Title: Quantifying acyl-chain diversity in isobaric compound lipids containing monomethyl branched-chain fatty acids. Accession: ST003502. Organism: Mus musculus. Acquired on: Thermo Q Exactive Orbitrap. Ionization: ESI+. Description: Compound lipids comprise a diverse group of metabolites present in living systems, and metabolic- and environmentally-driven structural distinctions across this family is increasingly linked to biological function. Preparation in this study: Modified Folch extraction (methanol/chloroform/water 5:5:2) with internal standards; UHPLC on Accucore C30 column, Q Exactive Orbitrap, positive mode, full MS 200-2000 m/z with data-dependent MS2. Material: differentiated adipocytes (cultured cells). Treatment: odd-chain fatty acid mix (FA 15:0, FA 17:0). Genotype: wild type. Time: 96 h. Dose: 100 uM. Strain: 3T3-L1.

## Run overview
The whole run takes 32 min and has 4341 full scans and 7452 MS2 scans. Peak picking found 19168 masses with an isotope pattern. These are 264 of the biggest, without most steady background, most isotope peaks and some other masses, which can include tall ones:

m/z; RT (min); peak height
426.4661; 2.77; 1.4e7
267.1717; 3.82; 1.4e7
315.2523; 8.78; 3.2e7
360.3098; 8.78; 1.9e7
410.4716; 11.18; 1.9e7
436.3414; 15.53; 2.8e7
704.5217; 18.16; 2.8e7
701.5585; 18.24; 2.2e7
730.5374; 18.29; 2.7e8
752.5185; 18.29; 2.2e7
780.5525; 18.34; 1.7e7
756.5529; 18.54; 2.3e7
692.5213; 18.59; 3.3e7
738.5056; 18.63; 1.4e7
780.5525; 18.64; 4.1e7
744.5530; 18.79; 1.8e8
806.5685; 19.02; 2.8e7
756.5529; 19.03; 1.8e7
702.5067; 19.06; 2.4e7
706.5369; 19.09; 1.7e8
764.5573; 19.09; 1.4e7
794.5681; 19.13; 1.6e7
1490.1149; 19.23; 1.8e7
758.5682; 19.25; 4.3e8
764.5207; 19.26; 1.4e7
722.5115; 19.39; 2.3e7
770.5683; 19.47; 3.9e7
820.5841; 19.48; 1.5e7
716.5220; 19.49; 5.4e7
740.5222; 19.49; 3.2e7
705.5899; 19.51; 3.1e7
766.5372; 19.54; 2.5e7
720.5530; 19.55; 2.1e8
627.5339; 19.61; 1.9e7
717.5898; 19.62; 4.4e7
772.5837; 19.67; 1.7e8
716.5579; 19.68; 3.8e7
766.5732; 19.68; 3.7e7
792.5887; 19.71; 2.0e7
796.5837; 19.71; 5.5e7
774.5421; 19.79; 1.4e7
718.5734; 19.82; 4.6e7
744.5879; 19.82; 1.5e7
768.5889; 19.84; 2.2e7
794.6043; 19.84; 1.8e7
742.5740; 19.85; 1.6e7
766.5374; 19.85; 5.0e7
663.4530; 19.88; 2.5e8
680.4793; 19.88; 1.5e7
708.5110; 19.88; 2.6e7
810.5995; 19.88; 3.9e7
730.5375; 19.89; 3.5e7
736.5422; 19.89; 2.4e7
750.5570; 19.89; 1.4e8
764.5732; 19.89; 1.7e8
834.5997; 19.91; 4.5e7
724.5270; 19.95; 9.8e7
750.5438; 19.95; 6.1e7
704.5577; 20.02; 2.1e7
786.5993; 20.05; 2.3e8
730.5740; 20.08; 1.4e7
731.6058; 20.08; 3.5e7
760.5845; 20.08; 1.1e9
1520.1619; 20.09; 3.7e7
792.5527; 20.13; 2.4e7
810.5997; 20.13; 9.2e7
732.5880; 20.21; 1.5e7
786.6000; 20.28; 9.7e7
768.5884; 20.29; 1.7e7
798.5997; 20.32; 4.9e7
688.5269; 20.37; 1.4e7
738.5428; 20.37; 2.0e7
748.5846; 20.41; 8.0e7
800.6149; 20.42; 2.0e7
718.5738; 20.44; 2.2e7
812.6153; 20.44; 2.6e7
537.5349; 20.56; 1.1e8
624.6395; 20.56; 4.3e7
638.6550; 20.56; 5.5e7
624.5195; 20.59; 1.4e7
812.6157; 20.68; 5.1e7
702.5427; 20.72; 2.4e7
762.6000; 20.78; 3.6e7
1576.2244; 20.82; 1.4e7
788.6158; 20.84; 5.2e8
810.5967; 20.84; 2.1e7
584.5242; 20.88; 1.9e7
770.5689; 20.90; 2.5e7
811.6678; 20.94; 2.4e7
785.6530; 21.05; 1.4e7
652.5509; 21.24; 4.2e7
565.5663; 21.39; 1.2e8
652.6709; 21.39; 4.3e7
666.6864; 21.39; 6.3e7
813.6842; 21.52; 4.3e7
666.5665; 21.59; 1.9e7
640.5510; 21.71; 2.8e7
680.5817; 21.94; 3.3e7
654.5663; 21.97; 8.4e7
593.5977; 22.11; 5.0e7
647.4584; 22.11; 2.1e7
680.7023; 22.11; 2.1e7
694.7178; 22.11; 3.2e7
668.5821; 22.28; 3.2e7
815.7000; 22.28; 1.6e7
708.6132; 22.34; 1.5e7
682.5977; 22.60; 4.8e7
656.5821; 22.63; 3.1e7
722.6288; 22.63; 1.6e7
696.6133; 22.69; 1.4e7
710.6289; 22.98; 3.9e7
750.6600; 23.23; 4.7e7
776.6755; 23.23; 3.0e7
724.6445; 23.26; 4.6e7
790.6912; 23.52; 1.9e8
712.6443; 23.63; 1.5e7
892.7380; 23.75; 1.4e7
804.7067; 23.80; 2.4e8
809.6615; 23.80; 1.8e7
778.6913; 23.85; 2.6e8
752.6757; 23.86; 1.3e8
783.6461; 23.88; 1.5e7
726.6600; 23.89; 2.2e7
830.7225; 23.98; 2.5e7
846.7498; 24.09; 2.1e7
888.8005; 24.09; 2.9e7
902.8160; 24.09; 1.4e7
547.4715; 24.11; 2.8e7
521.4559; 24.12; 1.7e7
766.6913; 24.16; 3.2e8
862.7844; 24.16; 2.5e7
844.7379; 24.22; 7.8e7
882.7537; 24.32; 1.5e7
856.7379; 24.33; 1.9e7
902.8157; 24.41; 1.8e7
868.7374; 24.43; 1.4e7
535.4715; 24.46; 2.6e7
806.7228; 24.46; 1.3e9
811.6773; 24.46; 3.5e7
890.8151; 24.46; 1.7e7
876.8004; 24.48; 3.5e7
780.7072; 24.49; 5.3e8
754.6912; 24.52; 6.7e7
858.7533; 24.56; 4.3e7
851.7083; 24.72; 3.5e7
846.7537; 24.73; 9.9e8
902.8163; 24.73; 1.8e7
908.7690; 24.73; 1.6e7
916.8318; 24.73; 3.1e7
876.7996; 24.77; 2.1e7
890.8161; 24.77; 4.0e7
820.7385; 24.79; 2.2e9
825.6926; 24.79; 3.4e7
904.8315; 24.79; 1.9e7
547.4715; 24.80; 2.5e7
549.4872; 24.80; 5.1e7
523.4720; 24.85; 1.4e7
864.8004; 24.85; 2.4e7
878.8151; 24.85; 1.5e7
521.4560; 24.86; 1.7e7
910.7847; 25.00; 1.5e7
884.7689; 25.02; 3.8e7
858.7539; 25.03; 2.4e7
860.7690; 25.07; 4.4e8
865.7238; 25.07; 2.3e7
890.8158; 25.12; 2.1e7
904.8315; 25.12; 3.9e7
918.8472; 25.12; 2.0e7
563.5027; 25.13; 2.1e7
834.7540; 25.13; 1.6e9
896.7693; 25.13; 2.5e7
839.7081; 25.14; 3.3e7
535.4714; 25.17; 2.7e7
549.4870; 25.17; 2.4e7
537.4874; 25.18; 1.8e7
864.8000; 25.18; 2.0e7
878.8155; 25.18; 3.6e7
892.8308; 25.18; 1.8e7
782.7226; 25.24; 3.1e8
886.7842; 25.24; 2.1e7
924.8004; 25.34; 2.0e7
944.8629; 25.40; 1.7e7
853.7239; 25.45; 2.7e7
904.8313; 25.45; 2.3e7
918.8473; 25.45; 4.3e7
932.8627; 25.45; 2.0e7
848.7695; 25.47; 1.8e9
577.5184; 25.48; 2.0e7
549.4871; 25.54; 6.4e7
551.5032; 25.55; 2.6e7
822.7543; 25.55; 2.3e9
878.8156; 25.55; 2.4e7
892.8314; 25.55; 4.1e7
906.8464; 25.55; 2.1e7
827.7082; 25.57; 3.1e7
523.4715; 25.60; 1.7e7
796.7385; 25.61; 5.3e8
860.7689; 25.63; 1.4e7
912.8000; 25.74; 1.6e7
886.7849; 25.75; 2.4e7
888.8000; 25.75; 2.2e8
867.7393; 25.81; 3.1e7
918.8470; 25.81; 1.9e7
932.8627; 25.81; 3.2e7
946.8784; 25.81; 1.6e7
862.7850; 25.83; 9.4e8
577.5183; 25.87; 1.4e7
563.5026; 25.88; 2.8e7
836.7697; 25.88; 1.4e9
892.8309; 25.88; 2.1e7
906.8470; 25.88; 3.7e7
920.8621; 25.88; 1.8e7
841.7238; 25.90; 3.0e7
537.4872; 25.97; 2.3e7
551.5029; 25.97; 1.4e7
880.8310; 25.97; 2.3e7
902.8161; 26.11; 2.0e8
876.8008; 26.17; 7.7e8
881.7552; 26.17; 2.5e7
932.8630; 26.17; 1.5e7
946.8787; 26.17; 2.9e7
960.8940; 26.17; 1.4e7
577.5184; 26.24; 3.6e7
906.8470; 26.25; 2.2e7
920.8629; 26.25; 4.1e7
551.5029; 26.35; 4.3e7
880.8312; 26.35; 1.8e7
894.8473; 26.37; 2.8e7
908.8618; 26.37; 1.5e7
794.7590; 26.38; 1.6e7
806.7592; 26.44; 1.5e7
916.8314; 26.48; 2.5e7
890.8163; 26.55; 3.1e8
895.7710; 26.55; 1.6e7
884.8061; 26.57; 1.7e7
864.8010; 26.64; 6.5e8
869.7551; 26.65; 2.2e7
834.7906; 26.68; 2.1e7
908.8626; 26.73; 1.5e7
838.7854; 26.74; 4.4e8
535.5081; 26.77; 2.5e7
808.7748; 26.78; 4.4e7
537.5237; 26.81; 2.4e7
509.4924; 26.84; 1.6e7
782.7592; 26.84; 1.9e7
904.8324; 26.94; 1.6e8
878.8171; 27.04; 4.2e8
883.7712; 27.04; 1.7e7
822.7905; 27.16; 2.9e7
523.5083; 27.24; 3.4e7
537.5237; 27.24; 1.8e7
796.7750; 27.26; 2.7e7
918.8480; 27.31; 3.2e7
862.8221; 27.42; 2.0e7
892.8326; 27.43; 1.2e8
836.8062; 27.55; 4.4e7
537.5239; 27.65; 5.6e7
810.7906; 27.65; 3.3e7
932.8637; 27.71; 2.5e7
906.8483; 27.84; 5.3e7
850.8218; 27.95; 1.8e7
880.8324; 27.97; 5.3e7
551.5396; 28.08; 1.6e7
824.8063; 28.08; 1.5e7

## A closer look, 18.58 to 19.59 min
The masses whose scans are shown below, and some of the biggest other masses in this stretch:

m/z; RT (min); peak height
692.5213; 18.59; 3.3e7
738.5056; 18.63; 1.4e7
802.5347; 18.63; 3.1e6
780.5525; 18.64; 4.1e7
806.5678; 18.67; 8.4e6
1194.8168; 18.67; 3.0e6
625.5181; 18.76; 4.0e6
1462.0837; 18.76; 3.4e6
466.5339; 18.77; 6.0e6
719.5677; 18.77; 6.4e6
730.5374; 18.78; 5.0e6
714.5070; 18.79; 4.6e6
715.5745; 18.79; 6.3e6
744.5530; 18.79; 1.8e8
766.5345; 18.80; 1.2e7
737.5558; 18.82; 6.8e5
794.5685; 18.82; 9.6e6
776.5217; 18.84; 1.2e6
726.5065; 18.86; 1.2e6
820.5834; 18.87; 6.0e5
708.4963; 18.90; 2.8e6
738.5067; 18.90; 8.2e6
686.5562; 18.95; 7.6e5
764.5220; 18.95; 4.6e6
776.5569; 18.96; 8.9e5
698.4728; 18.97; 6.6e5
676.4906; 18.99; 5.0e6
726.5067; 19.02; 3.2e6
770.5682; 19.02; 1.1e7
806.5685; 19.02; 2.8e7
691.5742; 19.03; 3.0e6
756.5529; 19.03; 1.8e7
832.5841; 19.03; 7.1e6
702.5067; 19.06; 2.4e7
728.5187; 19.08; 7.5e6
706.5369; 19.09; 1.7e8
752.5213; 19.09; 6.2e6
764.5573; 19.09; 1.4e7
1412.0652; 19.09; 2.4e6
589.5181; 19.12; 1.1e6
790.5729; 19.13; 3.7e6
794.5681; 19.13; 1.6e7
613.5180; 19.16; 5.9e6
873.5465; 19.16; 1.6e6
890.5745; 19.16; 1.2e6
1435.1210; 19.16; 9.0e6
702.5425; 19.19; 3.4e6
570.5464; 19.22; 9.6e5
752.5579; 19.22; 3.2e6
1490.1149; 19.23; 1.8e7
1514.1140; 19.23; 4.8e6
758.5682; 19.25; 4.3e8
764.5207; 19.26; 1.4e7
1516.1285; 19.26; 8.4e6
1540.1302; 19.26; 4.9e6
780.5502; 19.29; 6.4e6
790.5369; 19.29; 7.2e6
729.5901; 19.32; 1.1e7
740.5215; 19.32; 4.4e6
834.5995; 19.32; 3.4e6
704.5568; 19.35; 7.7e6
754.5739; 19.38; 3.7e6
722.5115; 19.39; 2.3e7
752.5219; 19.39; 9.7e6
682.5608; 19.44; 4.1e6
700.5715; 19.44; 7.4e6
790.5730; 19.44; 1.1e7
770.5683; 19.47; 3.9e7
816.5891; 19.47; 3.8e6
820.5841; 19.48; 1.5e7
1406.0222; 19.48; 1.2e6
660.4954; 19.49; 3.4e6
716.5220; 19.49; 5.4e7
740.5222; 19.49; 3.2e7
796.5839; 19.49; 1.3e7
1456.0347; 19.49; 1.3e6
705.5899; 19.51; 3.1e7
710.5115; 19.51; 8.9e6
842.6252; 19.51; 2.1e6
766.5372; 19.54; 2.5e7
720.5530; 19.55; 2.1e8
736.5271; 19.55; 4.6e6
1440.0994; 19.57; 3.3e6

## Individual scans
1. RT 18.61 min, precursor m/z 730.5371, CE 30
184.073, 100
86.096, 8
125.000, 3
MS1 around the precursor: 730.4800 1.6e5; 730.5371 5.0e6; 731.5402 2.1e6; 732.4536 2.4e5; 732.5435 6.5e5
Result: Composition C40H77NO8P+; not identified further. Estimated probability 1.00. Class: Glycerophospholipids.
Peaks:
- m/z 184.073 C5H15NO4P+
- m/z 86.096 C5H12N+

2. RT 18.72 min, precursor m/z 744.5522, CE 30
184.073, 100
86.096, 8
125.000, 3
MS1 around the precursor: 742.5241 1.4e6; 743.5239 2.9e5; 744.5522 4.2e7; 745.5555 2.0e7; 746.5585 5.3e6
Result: Ion C41H79NO8P+, likely [M+H]+ of C41H78NO8P; structure open. Estimated probability 1.00. Class: Glycerophospholipids.
Peaks:
- m/z 184.073 C5H15NO4P+
- m/z 86.096 C5H12N+

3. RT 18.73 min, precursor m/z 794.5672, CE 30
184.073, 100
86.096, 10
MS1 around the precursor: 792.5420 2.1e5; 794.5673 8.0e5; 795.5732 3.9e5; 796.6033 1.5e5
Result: Composition C45H81NO8P+; not identified further. Estimated probability 1.00. Class: Glycerophospholipids.
Peaks:
- m/z 184.073 C5H15NO4P+
- m/z 86.096 C5H12N+

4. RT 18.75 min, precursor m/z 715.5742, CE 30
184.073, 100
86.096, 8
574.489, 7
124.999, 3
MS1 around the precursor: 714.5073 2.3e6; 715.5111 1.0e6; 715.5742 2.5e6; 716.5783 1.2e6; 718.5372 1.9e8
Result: [M+H]+ of SM 35:2;O2, C40H79N2O6P (rule-based lipid annotation).
Peaks:
- m/z 184.073 C5H15NO4P+
- m/z 86.096 C5H12N+

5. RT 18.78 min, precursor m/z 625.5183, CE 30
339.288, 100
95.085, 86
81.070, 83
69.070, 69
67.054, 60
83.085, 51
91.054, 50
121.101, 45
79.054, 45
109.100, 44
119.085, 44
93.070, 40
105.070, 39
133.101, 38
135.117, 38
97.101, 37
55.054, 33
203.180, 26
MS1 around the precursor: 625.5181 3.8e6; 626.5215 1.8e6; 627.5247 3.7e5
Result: Composition C41H69O4+; not identified further. Estimated probability 0.99. Class: Glycerolipids.
Peaks:
- m/z 339.288 C21H39O3+
- m/z 203.180 C15H23+
- m/z 135.117 C10H15+
- m/z 133.101 C10H13+
- m/z 121.101 C9H13+
- m/z 119.085 C9H11+
- m/z 109.100 C8H13+
- m/z 105.070 C8H9+
- m/z 97.101 C7H13+
- m/z 95.085 C7H11+
- m/z 93.070 C7H9+
- m/z 91.054 C7H7+
- m/z 83.085 C6H11+
- m/z 81.070 C6H9+
- m/z 79.054 C6H7+
- m/z 69.070 C5H9+
- m/z 67.054 C5H7+
- m/z 55.054 C4H7+

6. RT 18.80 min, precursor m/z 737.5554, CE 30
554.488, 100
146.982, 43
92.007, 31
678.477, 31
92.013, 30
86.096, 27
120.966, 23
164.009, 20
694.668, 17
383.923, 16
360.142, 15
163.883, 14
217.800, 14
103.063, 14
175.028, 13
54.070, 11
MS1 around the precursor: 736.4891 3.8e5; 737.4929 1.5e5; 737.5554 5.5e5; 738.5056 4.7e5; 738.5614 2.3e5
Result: Comes out with scan 4, and together they fit one molecule, C40H79N2O6P, as [M+H]+ there and [M+Na]+ here. That would make the ion C40H79N2NaO6P+.
Peaks:
- m/z 554.488 C35H65NNaO2+
- m/z 146.982 C2H5NaO4P+
- m/z 86.096 C5H12N+

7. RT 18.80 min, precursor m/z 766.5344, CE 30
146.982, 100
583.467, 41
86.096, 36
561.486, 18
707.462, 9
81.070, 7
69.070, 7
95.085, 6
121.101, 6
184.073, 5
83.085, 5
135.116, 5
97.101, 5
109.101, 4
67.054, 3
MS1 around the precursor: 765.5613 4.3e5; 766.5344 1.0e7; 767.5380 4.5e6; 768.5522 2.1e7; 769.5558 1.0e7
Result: Comes out with scan 2, and the two masses fit one molecule, C41H78NO8P, as [M+H]+ there and [M+Na]+ here. So this ion is probably C41H78NNaO8P+.
Peaks:
- m/z 707.462 C38H69NaO8P+ (C3H9N lost)
- m/z 146.982 C2H5NaO4P+
- m/z 135.116 C10H15+
- m/z 121.101 C9H13+
- m/z 97.101 C7H13+
- m/z 95.085 C7H11+
- m/z 86.096 C5H12N+
- m/z 83.085 C6H11+
- m/z 81.070 C6H9+
- m/z 69.070 C5H9+

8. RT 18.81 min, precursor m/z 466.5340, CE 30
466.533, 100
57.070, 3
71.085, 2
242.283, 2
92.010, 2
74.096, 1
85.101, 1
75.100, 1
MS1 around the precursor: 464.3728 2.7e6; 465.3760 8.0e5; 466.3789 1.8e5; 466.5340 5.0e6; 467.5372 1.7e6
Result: Composition C32H68N+; not identified further. Estimated probability 0.99. Class: Organonitrogen compounds.
Peaks:
- m/z 466.533 C32H68N+ precursor
- m/z 242.283 C16H36N+
- m/z 85.101 C6H13+
- m/z 74.096 C4H12N+
- m/z 71.085 C5H11+
- m/z 57.070 C4H9+

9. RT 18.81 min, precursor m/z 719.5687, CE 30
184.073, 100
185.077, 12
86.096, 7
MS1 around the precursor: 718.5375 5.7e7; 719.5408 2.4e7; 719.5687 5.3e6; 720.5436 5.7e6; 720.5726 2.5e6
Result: Ion C39H80N2O7P+, likely [M+H]+ of C39H79N2O7P; structure open. Estimated probability 0.91.
Peaks:
- m/z 184.073 C5H15NO4P+
- m/z 86.096 C5H12N+

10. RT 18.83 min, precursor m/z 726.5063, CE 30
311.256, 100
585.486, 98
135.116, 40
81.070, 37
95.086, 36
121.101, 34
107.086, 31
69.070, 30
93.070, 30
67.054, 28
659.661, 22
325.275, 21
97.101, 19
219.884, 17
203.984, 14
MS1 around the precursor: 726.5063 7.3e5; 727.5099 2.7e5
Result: PE 35:4, C40H72NO8P, [M+H]+; phosphatidylethanolamine by its class-specific fragments.
Peaks:
- m/z 585.486 C38H65O4+
- m/z 325.275 C23H35N+•
- m/z 135.116 C10H15+
- m/z 121.101 C9H13+
- m/z 107.086 C8H11+
- m/z 97.101 C7H13+
- m/z 95.086 C7H11+
- m/z 93.070 C7H9+
- m/z 81.070 C6H9+
- m/z 69.070 C5H9+
- m/z 67.054 C5H7+

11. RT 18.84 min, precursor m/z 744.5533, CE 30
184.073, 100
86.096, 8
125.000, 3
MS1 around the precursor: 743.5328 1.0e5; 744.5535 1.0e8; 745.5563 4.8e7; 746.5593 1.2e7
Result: Ion C41H79NO8P+, likely [M+H]+ of C41H78NO8P; structure open. Estimated probability 1.00. Class: Glycerophospholipids.
Peaks:
- m/z 184.073 C5H15NO4P+
- m/z 86.096 C5H12N+

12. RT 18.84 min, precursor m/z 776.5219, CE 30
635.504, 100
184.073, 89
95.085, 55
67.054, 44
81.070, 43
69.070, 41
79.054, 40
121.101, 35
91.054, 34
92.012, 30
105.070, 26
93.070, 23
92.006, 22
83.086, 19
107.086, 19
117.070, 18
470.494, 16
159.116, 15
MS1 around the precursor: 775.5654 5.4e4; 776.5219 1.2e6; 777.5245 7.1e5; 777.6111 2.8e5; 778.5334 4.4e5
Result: Composition C44H75NO8P+; not identified further. Estimated probability 1.00. Class: Glycerophospholipids.
Peaks:
- m/z 635.504 C42H67O4+
- m/z 184.073 C5H15NO4P+
- m/z 159.116 C12H15+
- m/z 121.101 C9H13+
- m/z 117.070 C9H9+
- m/z 107.086 C8H11+
- m/z 105.070 C8H9+
- m/z 95.085 C7H11+
- m/z 93.070 C7H9+
- m/z 91.054 C7H7+
- m/z 83.086 C6H11+
- m/z 81.070 C6H9+
- m/z 79.054 C6H7+
- m/z 69.070 C5H9+
- m/z 67.054 C5H7+

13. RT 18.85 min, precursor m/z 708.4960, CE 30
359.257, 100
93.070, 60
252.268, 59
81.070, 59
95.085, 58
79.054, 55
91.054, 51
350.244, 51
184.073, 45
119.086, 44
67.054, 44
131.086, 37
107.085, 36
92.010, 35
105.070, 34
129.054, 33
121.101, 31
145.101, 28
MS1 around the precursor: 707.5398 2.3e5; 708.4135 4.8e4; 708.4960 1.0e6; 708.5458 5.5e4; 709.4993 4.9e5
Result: Composition C40H71NO7P+; not identified further. Estimated probability 0.96. Class: Glycerophospholipids.
Peaks:
- m/z 359.257 C23H35O3+
- m/z 350.244 C17H37NO4P+
- m/z 252.268 C17H34N+
- m/z 184.073 C5H15NO4P+
- m/z 145.101 C11H13+
- m/z 131.086 C10H11+
- m/z 129.054 C6H9O3+
- m/z 121.101 C9H13+
- m/z 119.086 C9H11+
- m/z 107.085 C8H11+
- m/z 105.070 C8H9+
- m/z 95.085 C7H11+
- m/z 93.070 C7H9+
- m/z 91.054 C7H7+
- m/z 81.070 C6H9+
- m/z 79.054 C6H7+
- m/z 67.054 C5H7+

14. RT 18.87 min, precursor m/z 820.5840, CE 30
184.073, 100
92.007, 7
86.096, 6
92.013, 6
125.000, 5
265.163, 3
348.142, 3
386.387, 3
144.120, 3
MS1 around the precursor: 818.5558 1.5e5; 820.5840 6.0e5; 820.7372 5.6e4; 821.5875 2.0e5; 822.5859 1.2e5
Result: Composition C47H83NO8P+; not identified further. Estimated probability 0.99. Class: Glycerophospholipids.
Peaks:
- m/z 184.073 C5H15NO4P+
- m/z 125.000 C2H6O4P+
- m/z 86.096 C5H12N+

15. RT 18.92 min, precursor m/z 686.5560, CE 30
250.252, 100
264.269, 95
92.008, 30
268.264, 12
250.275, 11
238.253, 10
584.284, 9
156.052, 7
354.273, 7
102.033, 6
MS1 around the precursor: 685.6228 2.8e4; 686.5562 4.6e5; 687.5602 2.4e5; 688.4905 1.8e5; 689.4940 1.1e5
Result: Level 3: HexCer 33:1;O2 | C39H75NO8 | [M+H]+. Only the total of carbons and double bonds is known.
Peaks:
- m/z 264.269 C18H34N+
- m/z 250.252 C17H32N+
- m/z 238.253 C16H32N+
- m/z 102.033 C7H4N+

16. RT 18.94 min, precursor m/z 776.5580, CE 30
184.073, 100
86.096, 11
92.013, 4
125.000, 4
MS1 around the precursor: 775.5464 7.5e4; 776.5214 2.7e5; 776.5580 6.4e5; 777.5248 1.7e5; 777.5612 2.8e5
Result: Composition C45H79NO7P+; not identified further. Estimated probability 0.97. Class: Glycerophospholipids.
Peaks:
- m/z 184.073 C5H15NO4P+
- m/z 86.096 C5H12N+

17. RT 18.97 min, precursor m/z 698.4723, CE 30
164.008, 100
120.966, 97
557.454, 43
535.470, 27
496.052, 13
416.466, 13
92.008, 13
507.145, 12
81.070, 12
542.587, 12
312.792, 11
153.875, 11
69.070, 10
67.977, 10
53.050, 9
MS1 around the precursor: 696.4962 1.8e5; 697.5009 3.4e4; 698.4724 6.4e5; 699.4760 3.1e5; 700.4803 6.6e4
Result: Ion C36H70NNaO8P+, likely [M+Na]+ of C36H70NO8P; structure open. Estimated probability 0.96. Class: Glycerophospholipids.
Peaks:
- m/z 557.454 C34H62NaO4+
- m/z 535.470 C34H63O4+
- m/z 164.008 C2H8NNaO4P+
- m/z 81.070 C6H9+
- m/z 69.070 C5H9+

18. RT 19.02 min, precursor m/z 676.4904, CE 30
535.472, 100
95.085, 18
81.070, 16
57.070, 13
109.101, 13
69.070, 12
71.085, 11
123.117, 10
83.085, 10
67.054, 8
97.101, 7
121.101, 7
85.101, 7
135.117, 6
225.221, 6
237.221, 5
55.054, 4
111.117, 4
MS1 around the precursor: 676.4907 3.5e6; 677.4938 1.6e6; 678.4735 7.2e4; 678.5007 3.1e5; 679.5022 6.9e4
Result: Appears at about the same time as scan 17, and together they fit one molecule, C36H70NO8P, as [M+Na]+ there and [M+H]+ here. phosphatidylethanolamine; PE 31:1; C36H70NO8P; [M+H]+.
Peaks:
- m/z 535.472 C34H63O4+
- m/z 237.221 C16H29O+
- m/z 225.221 C15H29O+
- m/z 135.117 C10H15+
- m/z 123.117 C9H15+
- m/z 121.101 C9H13+
- m/z 111.117 C8H15+
- m/z 109.101 C8H13+
- m/z 97.101 C7H13+
- m/z 95.085 C7H11+
- m/z 85.101 C6H13+
- m/z 83.085 C6H11+
- m/z 81.070 C6H9+
- m/z 71.085 C5H11+
- m/z 69.070 C5H9+
- m/z 67.054 C5H7+
- m/z 57.070 C4H9+
- m/z 55.054 C4H7+

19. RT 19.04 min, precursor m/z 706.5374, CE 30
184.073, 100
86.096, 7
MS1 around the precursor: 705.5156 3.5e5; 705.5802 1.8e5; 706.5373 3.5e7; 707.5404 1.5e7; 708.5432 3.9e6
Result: [M+H]+ of PC 30:0, C38H76NO8P. Estimated probability 0.93.
Peaks:
- m/z 184.073 C5H15NO4P+
- m/z 86.096 C5H12N+

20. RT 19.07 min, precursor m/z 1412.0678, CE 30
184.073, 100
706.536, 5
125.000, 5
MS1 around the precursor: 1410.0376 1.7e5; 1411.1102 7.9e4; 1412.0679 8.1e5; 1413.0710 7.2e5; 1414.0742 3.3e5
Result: Appears at about the same time as scan 19, and together they fit one molecule, C38H76NO8P, as [M+H]+ there and [2M+H]+ here. The ion is then C76H153N2O16P2+.
Peaks:
- m/z 184.073 C5H15NO4P+
- m/z 125.000 C2H6O4P+

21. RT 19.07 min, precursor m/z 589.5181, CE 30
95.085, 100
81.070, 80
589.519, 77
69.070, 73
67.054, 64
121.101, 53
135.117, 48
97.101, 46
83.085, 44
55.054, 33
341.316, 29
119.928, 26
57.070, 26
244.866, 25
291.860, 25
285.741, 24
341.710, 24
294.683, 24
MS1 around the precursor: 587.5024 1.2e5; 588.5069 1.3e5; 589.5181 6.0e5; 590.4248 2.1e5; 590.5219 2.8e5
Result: Ion C38H69O4+, likely [M+H-H2O]+ of C38H70O5; structure open. Estimated probability 0.84.
Peaks:
- m/z 589.519 C38H69O4+ precursor
- m/z 135.117 C10H15+
- m/z 121.101 C9H13+
- m/z 97.101 C7H13+
- m/z 95.085 C7H11+
- m/z 83.085 C6H11+
- m/z 81.070 C6H9+
- m/z 69.070 C5H9+
- m/z 67.054 C5H7+
- m/z 57.070 C4H9+
- m/z 55.054 C4H7+

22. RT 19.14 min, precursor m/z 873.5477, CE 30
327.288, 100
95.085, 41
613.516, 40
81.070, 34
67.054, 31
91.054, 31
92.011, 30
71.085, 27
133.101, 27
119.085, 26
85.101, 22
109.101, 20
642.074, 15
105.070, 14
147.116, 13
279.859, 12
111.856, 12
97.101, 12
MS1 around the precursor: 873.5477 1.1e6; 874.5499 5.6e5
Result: Likely the lipid PI 37:4 (C46H81O13P, [M+H]+). Estimated probability 0.86.
Peaks:
- m/z 613.516 C40H69O4+
- m/z 327.288 C20H39O3+
- m/z 147.116 C11H15+
- m/z 133.101 C10H13+
- m/z 119.085 C9H11+
- m/z 109.101 C8H13+
- m/z 105.070 C8H9+
- m/z 97.101 C7H13+
- m/z 95.085 C7H11+
- m/z 91.054 C7H7+
- m/z 85.101 C6H13+
- m/z 81.070 C6H9+
- m/z 71.085 C5H11+
- m/z 67.054 C5H7+

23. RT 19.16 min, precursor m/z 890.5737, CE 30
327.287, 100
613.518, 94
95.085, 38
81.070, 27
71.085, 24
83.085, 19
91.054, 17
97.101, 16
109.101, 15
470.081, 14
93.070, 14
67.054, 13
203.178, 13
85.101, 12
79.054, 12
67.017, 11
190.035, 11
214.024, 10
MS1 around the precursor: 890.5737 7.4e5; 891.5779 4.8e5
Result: Elutes with scan 22, and together they fit one molecule, C46H81O13P, as [M+H]+ there and [M+NH4]+ here. Lipid: PI 37:4 (C46H81O13P, [M+NH4]+). Sum composition; the individual chains are not resolved.
Peaks:
- m/z 613.518 C40H69O4+
- m/z 190.035 C6H8NO6+
- m/z 109.101 C8H13+
- m/z 97.101 C7H13+
- m/z 95.085 C7H11+
- m/z 93.070 C7H9+
- m/z 91.054 C7H7+
- m/z 85.101 C6H13+
- m/z 83.085 C6H11+
- m/z 81.070 C6H9+
- m/z 79.054 C6H7+
- m/z 71.085 C5H11+
- m/z 67.054 C5H7+
- m/z 67.017 C4H3O+

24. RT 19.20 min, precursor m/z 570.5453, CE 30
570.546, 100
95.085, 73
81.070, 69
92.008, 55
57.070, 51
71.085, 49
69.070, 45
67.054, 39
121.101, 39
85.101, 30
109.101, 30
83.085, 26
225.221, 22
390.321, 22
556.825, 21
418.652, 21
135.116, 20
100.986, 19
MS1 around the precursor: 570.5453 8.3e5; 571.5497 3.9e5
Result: Low-mass fragments fit 121.101 C9H13+, 109.101 C8H13+, 95.085 C7H11+, 85.101 C6H13+, 83.085 C6H11+, 81.070 C6H9+, 71.085 C5H11+, 69.070 C5H9+, 67.054 C5H7+, 57.070 C4H9+. No formula scored well. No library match.

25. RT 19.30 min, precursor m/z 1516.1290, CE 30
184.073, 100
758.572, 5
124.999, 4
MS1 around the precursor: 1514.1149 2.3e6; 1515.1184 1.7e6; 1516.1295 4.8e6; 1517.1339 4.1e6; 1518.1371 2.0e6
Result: Likely the lipid PC 34:2 (C42H80NO8P, [2M+H]+). This ion alone may not settle the call. Estimated probability 0.83.
Peaks:
- m/z 184.073 C5H15NO4P+
- m/z 124.999 C2H6O4P+

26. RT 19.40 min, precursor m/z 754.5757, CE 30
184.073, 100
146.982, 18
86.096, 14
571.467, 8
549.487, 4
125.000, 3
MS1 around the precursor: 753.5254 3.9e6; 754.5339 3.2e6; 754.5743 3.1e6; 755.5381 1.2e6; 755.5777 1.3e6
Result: Ion formula probably C43H81NO7P+. Estimated probability 0.66. The spectrum may be mixed.
Peaks:
- m/z 184.073 C5H15NO4P+
- m/z 86.096 C5H12N+

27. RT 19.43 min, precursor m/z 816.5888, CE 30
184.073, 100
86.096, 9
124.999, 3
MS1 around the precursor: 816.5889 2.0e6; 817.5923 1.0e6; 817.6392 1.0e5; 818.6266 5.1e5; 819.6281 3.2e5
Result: Ion formula probably C46H84NNaO7P+. Estimated probability 0.57. Class: Glycerophospholipids.
Peaks:
- m/z 86.096 C5H12N+

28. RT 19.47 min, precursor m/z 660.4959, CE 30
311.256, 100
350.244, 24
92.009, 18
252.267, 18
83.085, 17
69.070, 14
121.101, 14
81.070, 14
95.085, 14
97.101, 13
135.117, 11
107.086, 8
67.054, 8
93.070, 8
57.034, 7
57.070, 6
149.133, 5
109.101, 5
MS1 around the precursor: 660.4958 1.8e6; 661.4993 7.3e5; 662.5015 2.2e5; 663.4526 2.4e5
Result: Composition C36H71NO7P+; not identified further. Estimated probability 1.00. Class: Glycerophospholipids.
Peaks:
- m/z 350.244 C17H37NO4P+
- m/z 311.256 C19H35O3+
- m/z 252.267 C17H34N+
- m/z 149.133 C11H17+
- m/z 135.117 C10H15+
- m/z 121.101 C9H13+
- m/z 109.101 C8H13+
- m/z 107.086 C8H11+
- m/z 97.101 C7H13+
- m/z 95.085 C7H11+
- m/z 93.070 C7H9+
- m/z 83.085 C6H11+
- m/z 81.070 C6H9+
- m/z 69.070 C5H9+
- m/z 67.054 C5H7+
- m/z 57.070 C4H9+
- m/z 57.034 C3H5O+

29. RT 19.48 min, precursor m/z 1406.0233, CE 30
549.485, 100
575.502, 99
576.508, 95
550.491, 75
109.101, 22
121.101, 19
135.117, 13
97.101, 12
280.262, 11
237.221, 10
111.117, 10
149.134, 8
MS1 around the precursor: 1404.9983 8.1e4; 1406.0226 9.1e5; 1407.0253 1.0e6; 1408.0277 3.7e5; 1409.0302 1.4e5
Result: Low-mass fragments fit 135.117 C10H15+, 121.101 C9H13+, 111.117 C8H15+, 109.101 C8H13+, 97.101 C7H13+. No formula scored well. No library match.

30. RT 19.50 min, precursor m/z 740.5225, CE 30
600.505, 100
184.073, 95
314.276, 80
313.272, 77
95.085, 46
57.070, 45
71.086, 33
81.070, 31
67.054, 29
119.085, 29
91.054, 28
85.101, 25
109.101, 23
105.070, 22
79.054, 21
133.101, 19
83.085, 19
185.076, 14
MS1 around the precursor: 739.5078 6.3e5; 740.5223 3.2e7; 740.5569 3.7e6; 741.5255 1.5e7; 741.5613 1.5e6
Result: Composition C41H75NO8P+; not identified further. Estimated probability 0.99. Class: Glycerophospholipids.
Peaks:
- m/z 313.272 C19H37O3+
- m/z 184.073 C5H15NO4P+
- m/z 133.101 C10H13+
- m/z 119.085 C9H11+
- m/z 109.101 C8H13+
- m/z 105.070 C8H9+
- m/z 95.085 C7H11+
- m/z 91.054 C7H7+
- m/z 85.101 C6H13+
- m/z 83.085 C6H11+
- m/z 81.070 C6H9+
- m/z 79.054 C6H7+
- m/z 71.086 C5H11+
- m/z 67.054 C5H7+
- m/z 57.070 C4H9+

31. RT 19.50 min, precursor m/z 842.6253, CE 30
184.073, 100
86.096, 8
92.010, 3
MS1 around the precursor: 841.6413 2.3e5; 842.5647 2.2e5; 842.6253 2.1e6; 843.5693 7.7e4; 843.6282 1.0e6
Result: Ion formula probably C47H89NO9P+.
Peaks:
- m/z 184.073 C5H15NO4P+
- m/z 86.096 C5H12N+

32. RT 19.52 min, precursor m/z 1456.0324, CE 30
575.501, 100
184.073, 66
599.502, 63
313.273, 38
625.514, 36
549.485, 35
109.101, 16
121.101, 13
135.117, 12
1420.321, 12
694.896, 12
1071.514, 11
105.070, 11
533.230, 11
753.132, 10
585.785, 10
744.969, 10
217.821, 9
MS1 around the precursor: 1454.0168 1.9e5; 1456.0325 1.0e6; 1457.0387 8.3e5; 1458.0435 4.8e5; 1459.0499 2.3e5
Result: Low-mass fragments fit 135.117 C10H15+, 121.101 C9H13+, 109.101 C8H13+, 105.070 C8H9+. No formula scored well. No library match.

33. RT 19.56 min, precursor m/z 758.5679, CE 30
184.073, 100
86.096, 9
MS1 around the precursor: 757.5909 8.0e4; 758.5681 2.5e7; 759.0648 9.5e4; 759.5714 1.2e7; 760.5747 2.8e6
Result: This mass peaks at the same time as that of scan 25, and the two masses fit one molecule, C42H80NO8P, as [2M+H]+ there and [M+H]+ here. [M+H]+ of PC 34:2, C42H80NO8P. Estimated probability 0.97.
Peaks:
- m/z 184.073 C5H15NO4P+
- m/z 86.096 C5H12N+

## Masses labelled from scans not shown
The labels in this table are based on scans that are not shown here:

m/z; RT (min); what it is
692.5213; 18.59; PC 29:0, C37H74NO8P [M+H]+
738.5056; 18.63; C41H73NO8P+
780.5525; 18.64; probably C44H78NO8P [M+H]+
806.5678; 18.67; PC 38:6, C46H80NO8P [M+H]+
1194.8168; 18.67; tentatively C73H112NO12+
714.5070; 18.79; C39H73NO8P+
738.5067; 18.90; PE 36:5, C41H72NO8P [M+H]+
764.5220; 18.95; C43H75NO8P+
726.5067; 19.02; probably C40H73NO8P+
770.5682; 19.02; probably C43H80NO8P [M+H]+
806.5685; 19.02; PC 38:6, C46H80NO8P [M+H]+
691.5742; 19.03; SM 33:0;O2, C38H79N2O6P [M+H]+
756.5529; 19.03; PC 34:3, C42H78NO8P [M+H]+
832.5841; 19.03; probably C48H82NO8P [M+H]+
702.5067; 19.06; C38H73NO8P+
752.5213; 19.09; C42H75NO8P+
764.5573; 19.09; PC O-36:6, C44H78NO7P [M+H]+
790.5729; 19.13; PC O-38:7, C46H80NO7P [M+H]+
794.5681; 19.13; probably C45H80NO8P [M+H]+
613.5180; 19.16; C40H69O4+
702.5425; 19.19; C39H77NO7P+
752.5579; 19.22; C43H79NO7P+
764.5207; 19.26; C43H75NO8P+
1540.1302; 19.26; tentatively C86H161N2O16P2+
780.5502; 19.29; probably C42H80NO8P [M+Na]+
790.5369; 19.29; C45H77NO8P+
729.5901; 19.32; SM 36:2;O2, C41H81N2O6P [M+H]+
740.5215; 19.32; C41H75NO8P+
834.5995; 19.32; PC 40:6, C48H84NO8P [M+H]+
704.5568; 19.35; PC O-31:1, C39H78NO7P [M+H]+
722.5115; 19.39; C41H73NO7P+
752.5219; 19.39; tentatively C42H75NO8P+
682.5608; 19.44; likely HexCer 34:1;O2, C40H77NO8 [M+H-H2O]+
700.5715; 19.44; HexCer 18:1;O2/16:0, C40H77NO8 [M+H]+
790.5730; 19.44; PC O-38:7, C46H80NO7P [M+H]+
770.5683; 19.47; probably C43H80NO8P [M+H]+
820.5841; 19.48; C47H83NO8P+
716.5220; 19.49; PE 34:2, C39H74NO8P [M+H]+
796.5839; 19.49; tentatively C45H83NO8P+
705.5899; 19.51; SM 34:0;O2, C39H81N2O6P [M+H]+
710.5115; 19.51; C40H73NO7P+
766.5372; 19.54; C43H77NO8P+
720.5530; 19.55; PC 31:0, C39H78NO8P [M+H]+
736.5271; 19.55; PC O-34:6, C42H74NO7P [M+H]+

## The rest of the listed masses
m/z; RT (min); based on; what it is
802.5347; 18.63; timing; probably [M+Na]+ of the molecule that gives 780.5525 (C44H78NO8P)
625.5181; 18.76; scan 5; C41H69O4+
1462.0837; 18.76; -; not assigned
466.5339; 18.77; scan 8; C32H68N+
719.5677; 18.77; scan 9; probably C39H79N2O7P [M+H]+
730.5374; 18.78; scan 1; C40H77NO8P+
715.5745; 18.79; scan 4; SM 35:2;O2, C40H79N2O6P [M+H]+
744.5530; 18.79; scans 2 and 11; probably C41H78NO8P [M+H]+
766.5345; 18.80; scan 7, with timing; probably [M+Na]+ of the molecule that gives 744.5530 (C41H78NO8P)
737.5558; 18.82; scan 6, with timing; probably [M+Na]+ of the molecule that gives 715.5745 (SM 35:2;O2)
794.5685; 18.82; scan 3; C45H81NO8P+
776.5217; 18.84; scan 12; C44H75NO8P+
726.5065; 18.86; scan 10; PE 35:4, C40H72NO8P [M+H]+
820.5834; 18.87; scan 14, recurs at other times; C47H83NO8P+ (perhaps background, or a peak's tail)
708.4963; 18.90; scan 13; C40H71NO7P+
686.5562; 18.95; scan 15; HexCer 33:1;O2, C39H75NO8 [M+H]+
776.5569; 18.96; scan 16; C45H79NO7P+
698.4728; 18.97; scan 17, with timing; probably [M+Na]+ of the molecule that gives 676.4906 (PE 31:1)
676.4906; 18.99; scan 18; PE 31:1, C36H70NO8P [M+H]+
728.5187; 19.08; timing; probably [M+Na]+ of the molecule that gives 706.5369 (PC 30:0)
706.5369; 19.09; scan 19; PC 30:0, C38H76NO8P [M+H]+
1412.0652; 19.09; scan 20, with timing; probably [2M+H]+ of the molecule that gives 706.5369 (PC 30:0)
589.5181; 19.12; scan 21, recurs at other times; probably C38H70O5 [M+H-H2O]+ (perhaps background, or a peak's tail)
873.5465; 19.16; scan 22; likely PI 37:4, C46H81O13P [M+H]+
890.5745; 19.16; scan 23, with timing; probably [M+NH4]+ of the molecule that gives 873.5465 (likely PI 37:4)
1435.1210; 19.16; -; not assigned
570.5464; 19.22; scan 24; not assigned
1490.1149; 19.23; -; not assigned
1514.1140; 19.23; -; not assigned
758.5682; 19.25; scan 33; PC 34:2, C42H80NO8P [M+H]+
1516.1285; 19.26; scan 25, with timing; probably [2M+H]+ of the molecule that gives 758.5682 (PC 34:2)
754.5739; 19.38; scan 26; tentatively C43H81NO7P+ (the spectrum may be mixed)
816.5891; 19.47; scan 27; tentatively C46H84NNaO7P+
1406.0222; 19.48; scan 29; not assigned
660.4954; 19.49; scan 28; C36H71NO7P+
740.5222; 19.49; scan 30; C41H75NO8P+
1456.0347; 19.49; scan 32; not assigned
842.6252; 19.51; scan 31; tentatively C47H89NO9P+
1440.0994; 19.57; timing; probably [2M+H]+ of the molecule that gives 720.5530 (PC 31:0)

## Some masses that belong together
- At 18.64 min, 2 masses probably come from one molecule, C44H78NO8P: 780.5525 [M+H]+ and 802.5347 [M+Na]+.
- At 18.79 min, 2 masses probably come from one molecule, SM 35:2;O2 (C40H79N2O6P): 715.5745 [M+H]+ and 737.5558 [M+Na]+.
- At 18.79 min, 2 masses probably come from one molecule, C41H78NO8P: 744.5530 [M+H]+ and 766.5345 [M+Na]+.
- At 18.99 min, 2 masses probably come from one molecule, PE 31:1 (C36H70NO8P): 676.4906 [M+H]+ and 698.4728 [M+Na]+.
- At 19.09 min, 3 masses probably come from one molecule, PC 30:0 (C38H76NO8P): 706.5369 [M+H]+, 728.5187 [M+Na]+ and 1412.0652 [2M+H]+.
- At 19.16 min, 2 masses probably come from one molecule, likely PI 37:4 (C46H81O13P): 873.5465 [M+H]+ and 890.5745 [M+NH4]+.
- At 19.25 min, 2 masses probably come from one molecule, PC 34:2 (C42H80NO8P): 758.5682 [M+H]+ and 1516.1285 [2M+H]+.
- At 19.55 min, 2 masses probably come from one molecule, PC 31:0 (C39H78NO8P): 720.5530 [M+H]+ and 1440.0994 [2M+H]+.